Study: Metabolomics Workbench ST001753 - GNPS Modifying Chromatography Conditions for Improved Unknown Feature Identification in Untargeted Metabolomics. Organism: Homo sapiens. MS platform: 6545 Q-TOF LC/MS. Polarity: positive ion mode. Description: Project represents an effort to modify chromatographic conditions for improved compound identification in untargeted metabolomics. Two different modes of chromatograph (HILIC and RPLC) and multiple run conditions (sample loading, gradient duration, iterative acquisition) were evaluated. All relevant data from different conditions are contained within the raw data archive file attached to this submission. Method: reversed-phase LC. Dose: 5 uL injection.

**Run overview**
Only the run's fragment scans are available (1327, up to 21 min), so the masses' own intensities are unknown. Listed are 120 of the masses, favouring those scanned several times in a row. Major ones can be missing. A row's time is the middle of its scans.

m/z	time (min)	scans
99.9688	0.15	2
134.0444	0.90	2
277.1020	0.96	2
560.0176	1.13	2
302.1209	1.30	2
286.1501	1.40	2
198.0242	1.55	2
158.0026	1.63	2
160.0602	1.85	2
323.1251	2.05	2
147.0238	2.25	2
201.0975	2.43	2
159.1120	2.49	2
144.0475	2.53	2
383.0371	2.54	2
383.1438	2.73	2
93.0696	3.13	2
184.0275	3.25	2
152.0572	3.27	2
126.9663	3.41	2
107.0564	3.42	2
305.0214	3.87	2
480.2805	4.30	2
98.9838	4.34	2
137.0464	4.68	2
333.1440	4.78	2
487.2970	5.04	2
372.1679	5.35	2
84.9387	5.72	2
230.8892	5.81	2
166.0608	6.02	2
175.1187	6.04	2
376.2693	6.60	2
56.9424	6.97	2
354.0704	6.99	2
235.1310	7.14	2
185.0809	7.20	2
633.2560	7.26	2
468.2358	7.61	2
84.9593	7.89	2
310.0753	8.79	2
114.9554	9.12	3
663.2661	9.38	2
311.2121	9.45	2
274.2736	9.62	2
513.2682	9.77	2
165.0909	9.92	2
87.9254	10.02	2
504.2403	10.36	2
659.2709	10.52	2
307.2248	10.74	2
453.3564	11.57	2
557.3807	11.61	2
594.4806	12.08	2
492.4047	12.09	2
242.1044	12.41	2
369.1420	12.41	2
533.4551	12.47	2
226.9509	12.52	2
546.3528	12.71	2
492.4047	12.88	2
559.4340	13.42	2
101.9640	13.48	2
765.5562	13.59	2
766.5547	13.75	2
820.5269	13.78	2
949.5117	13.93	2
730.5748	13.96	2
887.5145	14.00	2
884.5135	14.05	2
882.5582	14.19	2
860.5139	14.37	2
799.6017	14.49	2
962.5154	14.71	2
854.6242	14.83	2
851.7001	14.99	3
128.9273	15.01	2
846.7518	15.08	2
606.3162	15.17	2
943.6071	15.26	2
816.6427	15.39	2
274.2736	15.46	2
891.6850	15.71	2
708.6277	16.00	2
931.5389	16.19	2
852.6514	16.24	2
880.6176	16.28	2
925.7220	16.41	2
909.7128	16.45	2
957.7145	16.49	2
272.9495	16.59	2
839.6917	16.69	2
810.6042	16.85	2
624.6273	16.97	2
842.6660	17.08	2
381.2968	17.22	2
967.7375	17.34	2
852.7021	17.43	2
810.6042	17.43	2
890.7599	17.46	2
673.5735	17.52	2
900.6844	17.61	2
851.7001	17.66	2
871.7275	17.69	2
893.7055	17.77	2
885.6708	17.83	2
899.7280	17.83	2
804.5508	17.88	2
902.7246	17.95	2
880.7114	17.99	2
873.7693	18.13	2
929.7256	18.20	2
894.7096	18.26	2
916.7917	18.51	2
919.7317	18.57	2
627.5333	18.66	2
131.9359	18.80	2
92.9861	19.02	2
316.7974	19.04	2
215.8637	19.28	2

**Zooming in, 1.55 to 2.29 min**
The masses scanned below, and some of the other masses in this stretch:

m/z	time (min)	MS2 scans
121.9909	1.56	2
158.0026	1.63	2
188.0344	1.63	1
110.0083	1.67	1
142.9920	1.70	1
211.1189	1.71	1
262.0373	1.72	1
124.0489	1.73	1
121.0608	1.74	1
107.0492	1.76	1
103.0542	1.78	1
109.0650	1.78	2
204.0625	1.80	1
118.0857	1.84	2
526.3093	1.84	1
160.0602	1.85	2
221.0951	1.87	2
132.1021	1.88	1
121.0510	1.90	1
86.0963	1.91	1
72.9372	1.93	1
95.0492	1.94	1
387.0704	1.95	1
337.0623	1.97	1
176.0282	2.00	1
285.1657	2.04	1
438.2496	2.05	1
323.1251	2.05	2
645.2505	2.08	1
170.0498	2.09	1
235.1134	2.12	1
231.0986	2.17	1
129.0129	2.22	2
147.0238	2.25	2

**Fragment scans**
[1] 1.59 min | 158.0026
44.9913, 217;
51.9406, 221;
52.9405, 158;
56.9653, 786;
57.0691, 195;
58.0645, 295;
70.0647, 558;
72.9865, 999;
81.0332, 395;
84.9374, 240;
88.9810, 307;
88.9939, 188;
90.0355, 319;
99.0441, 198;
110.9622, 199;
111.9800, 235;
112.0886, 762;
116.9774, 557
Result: No annotation.

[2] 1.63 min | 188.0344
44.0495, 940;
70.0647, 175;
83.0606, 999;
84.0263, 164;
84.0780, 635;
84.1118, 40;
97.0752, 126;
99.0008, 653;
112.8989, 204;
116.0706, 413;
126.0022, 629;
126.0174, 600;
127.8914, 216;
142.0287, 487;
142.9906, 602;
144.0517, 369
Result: Losses from the precursor: CH2O2 to 142.0287. Low-mass fragments fit 83.0606 C4H7N2+.

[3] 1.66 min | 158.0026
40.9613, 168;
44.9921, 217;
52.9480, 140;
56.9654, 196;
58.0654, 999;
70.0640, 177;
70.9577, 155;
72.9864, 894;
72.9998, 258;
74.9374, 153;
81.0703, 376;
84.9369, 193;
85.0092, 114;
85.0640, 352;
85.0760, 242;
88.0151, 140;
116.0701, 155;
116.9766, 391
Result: Unassigned.

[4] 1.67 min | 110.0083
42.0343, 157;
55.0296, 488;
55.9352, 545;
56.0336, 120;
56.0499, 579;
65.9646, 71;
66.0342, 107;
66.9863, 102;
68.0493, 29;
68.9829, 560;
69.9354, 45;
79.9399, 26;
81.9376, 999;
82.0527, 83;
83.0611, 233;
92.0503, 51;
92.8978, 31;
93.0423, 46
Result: Low-mass fragments fit 55.0296 C2H3N2+.

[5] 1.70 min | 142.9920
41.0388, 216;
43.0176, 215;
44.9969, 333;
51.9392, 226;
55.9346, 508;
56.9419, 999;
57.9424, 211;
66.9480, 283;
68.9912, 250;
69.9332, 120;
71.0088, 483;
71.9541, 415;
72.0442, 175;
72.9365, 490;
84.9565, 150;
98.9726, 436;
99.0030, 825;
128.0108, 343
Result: Losses from the precursor: CO2 to 99.0030, C2H2O3 to 68.9912. Low-mass fragments fit 43.0176 C2H3O+.

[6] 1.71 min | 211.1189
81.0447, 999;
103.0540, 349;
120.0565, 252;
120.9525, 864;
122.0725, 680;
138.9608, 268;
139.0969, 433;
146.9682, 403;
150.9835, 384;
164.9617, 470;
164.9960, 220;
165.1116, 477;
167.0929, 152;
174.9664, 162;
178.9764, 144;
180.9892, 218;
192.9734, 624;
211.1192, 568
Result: Tentative composition C9H15N4O2+. The call may need more than this one scan.

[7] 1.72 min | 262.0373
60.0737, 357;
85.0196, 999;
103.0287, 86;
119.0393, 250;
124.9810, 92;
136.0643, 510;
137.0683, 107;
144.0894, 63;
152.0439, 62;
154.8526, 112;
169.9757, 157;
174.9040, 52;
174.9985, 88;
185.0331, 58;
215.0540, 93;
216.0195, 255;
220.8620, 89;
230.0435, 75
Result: Tentative composition C9H12NO6S+. A better scan would help confirm this.

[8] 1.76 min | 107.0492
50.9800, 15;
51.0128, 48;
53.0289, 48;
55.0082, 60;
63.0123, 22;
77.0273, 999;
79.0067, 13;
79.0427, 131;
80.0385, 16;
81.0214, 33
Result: Ion formula C7H7O+; adduct and structure open. A better scan would help confirm this. Some main peaks are unassigned, so the spectrum may be mixed.

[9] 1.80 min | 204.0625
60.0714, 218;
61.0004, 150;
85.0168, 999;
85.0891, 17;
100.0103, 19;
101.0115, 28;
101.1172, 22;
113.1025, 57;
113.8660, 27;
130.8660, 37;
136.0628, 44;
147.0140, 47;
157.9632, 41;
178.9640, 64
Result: Likely Tyrosine, NC(Cc1ccc(O)cc1)C(=O)O (C9H11NO3, [M+Na]+). This ion alone may not settle the call. Confidence 0.74.

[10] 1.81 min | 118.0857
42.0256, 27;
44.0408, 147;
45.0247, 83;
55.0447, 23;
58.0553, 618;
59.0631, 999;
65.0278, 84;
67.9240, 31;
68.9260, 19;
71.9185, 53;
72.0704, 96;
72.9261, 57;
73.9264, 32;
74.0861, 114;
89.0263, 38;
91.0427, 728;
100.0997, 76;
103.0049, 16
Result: Ion formula C5H12NO2+; adduct and structure open. Some main peaks are unassigned, so the spectrum may be mixed.

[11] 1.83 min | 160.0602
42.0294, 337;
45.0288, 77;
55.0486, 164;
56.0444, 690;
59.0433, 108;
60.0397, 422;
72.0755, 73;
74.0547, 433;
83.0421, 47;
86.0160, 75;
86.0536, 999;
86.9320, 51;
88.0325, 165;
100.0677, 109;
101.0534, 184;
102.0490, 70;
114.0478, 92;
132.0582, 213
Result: Ion formula C6H10NO4+; adduct and structure open. A better scan would help confirm this. Some main peaks are unassigned, so the spectrum may be mixed.

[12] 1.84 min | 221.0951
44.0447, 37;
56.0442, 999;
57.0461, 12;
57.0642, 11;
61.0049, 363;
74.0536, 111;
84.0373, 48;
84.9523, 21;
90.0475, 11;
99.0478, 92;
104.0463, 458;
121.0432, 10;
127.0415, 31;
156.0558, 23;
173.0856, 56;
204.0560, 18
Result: Ion formula C8H17N2O3S+; adduct and structure open. A better scan would help confirm this. Some main peaks are unassigned, so the spectrum may be mixed.

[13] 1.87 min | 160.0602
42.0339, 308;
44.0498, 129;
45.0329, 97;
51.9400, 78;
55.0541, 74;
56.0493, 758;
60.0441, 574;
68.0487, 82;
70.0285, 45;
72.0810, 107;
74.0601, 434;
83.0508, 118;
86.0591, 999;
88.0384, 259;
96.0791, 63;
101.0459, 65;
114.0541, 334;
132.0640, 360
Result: Ion C6H10NO4+, likely [M+H]+ of C6H9NO4; structure open. Confidence 0.95. Class: Carboxylic acids and derivatives.
Ranked candidates: 2-(2-oxomorpholin-4-yl)acetic acid, O=C(O)CN1CCOC(=O)C1 as [M+H]+: 0.32; N-(2-hydroxyethyl)iminodiacetic acid, O=C(O)CN(CCO)CC(=O)O as [M+H-H2O]+: 0.23; 4-(2-hydroxyethyl)morpholine-2,5-dione, O=C1CN(CCO)C(=O)CO1 as [M+H]+: 0.07; none of these: 0.38
Peaks: 42.0339 C2H4N+ (C4H6O4 lost); 44.0498 C2H6N+ (C4H4O4 lost); 45.0329 C2H5O+ (C4H5NO3 lost); 55.0541 C4H7+ (C2H3NO4 lost); 56.0493 C3H6N+ (C3H4O4 lost); 60.0441 C2H6NO+ (C4H4O3 lost); 68.0487 C4H6N+ (C2H4O4 lost); 70.0285 C3H4NO+ (C3H6O3 lost); 72.0810 C4H10N+ (C2O4 lost); 74.0601 C3H8NO+ (C3H2O3 lost); 86.0591 C4H8NO+ (C2H2O3 lost); 88.0384 C3H6NO2+ (C3H4O2 lost); 114.0541 C5H8NO2+ (CH2O2 lost)

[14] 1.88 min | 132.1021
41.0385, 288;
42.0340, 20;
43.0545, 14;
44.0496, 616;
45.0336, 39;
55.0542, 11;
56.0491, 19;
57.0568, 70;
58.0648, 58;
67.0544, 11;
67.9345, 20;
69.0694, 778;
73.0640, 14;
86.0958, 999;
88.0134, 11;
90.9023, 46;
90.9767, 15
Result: Level 3: C6H13NO2 | [M+H]+ | Isoleucine or isomer | CCC(C)C(N)C(=O)O The spectrum does not separate it from Norleucine (CCCCC(N)C(=O)O). (Organic acids and derivatives > Carboxylic acids and derivatives).
Peaks: 41.0385 C3H5+ (C3H9NO2 lost); 42.0340 C2H4N+ (C4H10O2 lost); 44.0496 C2H6N+ (C4H8O2 lost); 45.0336 C2H5O+ (C4H9NO lost); 55.0542 C4H7+ (C2H7NO2 lost); 56.0491 C3H6N+ (C3H8O2 lost); 58.0648 C3H8N+ (C3H6O2 lost); 67.0544 C5H7+; 69.0694 C5H9+ (CH5NO2 lost); 73.0640 C4H9O+ (C2H5NO lost); 86.0958 C5H12N+ (CH2O2 lost)

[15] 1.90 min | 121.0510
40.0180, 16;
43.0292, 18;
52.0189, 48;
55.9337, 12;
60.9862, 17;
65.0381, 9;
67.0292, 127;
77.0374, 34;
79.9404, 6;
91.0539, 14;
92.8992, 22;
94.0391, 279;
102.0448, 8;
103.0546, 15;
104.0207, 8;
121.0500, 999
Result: C5H4N4, seen as [M+H]+. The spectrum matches Purine, c1ncc2nc[nH]c2n1 (MSI level 2). No standard was run, so an isomer is possible. Belongs to Organoheterocyclic compounds > Imidazopyrimidines.
Peaks: 40.0180 C2H2N+ (C3H3N3 lost); 52.0189 C3H2N+ (C2H3N3 lost); 67.0292 C3H3N2+ (C2H2N2 lost); 94.0391 C4H4N3+ (HCN lost); 121.0500 C5H5N4+ (precursor)

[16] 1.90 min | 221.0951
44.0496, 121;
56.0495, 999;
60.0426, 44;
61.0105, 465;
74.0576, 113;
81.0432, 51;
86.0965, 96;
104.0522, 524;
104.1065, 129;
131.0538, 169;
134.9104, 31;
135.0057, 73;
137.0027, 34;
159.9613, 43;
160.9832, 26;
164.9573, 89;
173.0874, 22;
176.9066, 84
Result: Ion C8H17N2O3S+, likely [M+H]+ of C8H16N2O3S; structure open. Confidence 0.95. Class: Carboxylic acids and derivatives.
Ranked candidates for C8H16N2O3S [M+H]+: H-Met-Ala-OH, CSCCC(N)C(=O)NC(C)C(=O)O: 0.43; Alanyl-methionine, CSCCC(NC(=O)C(C)N)C(=O)O: 0.21; none of these: 0.36
Peaks: 44.0496 C2H6N+ (C6H11NO3S lost); 56.0495 C3H6N+ (C5H11NO3S lost); 61.0105 C2H5S+ (C6H12N2O3 lost); 86.0965 C5H12N+ (C3H5NO3S lost); 104.0522 C4H10NS+ (C4H7NO3 lost); 104.1065 C5H14NO+ (C3H3NO2S lost)

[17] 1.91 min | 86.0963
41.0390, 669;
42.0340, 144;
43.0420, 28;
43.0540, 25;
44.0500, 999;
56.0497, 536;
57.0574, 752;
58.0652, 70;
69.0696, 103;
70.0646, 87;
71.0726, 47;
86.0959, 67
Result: Ion formula C5H12N+; adduct and structure open. May be an in-source fragment. Confidence 1.00.
Peaks: 41.0390 C3H5+ (C2H7N lost); 42.0340 C2H4N+ (C3H8 lost); 44.0500 C2H6N+ (C3H6 lost); 56.0497 C3H6N+ (C2H6 lost); 58.0652 C3H8N+ (C2H4 lost); 69.0696 C5H9+ (NH3 lost); 70.0646 C4H8N+ (CH4 lost); 86.0959 C5H12N+ (precursor)

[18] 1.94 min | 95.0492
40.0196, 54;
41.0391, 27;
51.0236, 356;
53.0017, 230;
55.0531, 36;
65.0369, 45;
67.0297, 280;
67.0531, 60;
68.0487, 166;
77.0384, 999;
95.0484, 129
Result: Likely Phenol, Oc1ccccc1 (C6H6O, [M+H]+). Confidence 0.71. Class: Phenols.
Ranked candidates for C6H6O [M+H]+: Phenol, Oc1ccccc1: 0.71; none of these: 0.29
Peaks: 51.0236 C4H3+ (C2H4O lost); 53.0017 C3HO+ (C3H6 lost); 67.0531 C5H7+ (CO lost); 77.0384 C6H5+ phenyl; 95.0484 C6H7O+ (precursor)

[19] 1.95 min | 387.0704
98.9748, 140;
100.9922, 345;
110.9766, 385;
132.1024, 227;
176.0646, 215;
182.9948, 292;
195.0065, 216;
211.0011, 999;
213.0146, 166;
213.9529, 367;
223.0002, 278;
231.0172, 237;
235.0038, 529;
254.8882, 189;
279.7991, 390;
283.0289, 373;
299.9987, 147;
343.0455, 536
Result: Low-mass fragments fit 132.1024 C6H14NO2+.

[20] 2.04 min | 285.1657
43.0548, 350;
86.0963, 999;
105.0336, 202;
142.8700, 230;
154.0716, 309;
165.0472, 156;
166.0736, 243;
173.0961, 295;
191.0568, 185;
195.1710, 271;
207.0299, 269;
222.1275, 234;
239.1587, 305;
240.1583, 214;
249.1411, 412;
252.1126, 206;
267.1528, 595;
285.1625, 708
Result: Losses from the precursor: CH2O2 to 239.1587. Low-mass fragments fit 86.0963 C5H12N+, 43.0548 C3H7+. Often a marker: 86.0963 (leucine or isoleucine immonium); isomers are possible.

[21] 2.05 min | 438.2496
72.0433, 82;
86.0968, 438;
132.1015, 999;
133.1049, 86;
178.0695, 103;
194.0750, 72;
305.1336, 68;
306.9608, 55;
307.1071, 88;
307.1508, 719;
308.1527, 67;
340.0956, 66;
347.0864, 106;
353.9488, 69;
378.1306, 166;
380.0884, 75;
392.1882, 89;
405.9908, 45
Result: Tentative composition C23H36NO7+. Confidence 0.80.
Peaks: 72.0433 C3H6NO+; 86.0968 C5H12N+; 132.1015 C6H14NO2+; 178.0695 C6H12NO5+

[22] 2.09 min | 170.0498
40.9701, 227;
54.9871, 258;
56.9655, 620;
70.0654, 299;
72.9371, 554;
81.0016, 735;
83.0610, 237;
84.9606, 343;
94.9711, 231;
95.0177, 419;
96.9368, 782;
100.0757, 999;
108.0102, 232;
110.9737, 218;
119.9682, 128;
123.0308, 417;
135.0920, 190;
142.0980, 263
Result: Losses from the precursor: C2H5NO2 to 95.0177. Low-mass fragments fit 83.0610 C4H7N2+.

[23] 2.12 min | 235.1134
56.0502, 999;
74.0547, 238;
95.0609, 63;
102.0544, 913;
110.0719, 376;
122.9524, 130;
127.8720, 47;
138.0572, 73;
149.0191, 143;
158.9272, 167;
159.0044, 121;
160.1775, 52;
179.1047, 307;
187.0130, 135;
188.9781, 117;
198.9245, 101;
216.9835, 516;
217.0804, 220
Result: Low-mass fragments fit 56.0502 C3H6N+.

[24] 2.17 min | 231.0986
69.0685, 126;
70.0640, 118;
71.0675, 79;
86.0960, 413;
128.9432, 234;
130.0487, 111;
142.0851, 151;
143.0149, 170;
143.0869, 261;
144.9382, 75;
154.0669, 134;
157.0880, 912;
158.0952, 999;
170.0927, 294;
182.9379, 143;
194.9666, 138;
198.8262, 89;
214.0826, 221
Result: Low-mass fragments fit 86.0960 C5H12N+, 70.0640 C4H8N+. Often a marker: 86.0960 (leucine or isoleucine immonium); isomers are possible.

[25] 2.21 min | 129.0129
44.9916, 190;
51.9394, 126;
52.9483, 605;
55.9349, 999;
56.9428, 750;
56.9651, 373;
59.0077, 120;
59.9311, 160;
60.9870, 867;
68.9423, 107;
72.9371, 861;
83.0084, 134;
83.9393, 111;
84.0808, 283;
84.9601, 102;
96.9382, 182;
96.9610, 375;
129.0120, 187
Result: Likely inorganic or metal-containing ion. Confidence 0.80.

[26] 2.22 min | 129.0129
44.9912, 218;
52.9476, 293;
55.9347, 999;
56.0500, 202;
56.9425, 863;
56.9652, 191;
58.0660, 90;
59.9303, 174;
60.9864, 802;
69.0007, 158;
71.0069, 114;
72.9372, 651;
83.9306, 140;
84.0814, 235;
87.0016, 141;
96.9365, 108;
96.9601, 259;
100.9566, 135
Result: Likely inorganic or metal-containing ion. Confidence 0.80.

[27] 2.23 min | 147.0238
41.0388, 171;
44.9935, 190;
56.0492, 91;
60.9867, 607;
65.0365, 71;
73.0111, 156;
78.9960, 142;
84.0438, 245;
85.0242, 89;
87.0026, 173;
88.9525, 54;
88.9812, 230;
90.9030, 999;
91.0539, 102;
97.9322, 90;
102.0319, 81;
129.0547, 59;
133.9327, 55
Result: Losses from the precursor: C2H4O2 to 87.0026. Low-mass fragments fit 56.0492 C3H6N+, 41.0388 C3H5+.

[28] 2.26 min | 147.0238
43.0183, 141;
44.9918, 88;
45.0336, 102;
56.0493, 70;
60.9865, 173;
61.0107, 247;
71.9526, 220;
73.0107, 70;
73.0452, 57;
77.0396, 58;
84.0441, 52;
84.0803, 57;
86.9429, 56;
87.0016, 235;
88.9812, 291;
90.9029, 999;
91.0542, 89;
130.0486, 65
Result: Losses from the precursor: C2H4O2 to 87.0016. Low-mass fragments fit 84.0441 C4H6NO+, 56.0493 C3H6N+, 45.0336 C2H5O+, 43.0183 C2H3O+.

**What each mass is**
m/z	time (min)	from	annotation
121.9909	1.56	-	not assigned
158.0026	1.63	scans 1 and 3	not assigned
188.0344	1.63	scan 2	not assigned
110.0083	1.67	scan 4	not assigned
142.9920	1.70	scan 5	not assigned
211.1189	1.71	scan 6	tentatively C9H15N4O2+
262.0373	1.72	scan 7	tentatively C9H12NO6S+
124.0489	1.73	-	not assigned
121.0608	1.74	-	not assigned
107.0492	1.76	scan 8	probably C7H7O+ (the spectrum may be mixed)
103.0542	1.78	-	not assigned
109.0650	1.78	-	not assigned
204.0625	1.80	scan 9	likely Tyrosine, C9H11NO3 [M+Na]+
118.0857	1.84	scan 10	probably C5H12NO2+ (the spectrum may be mixed)
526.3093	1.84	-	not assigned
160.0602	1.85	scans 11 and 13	probably C6H9NO4 [M+H]+
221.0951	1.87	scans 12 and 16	probably C8H16N2O3S [M+H]+
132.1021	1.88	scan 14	tentatively Isoleucine or an isomer, C6H13NO2 [M+H]+
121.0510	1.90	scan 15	putatively Purine, C5H4N4 [M+H]+
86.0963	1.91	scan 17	C5H12N+
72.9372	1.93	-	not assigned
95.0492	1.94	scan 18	likely Phenol, C6H6O [M+H]+
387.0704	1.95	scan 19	not assigned
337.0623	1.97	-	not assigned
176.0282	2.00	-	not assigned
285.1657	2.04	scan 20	not assigned
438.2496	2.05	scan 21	tentatively C23H36NO7+
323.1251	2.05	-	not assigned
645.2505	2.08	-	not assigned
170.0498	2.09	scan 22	not assigned
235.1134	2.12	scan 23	not assigned
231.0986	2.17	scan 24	not assigned
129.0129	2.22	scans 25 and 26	probably an inorganic or metal-containing ion
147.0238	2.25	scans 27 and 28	not assigned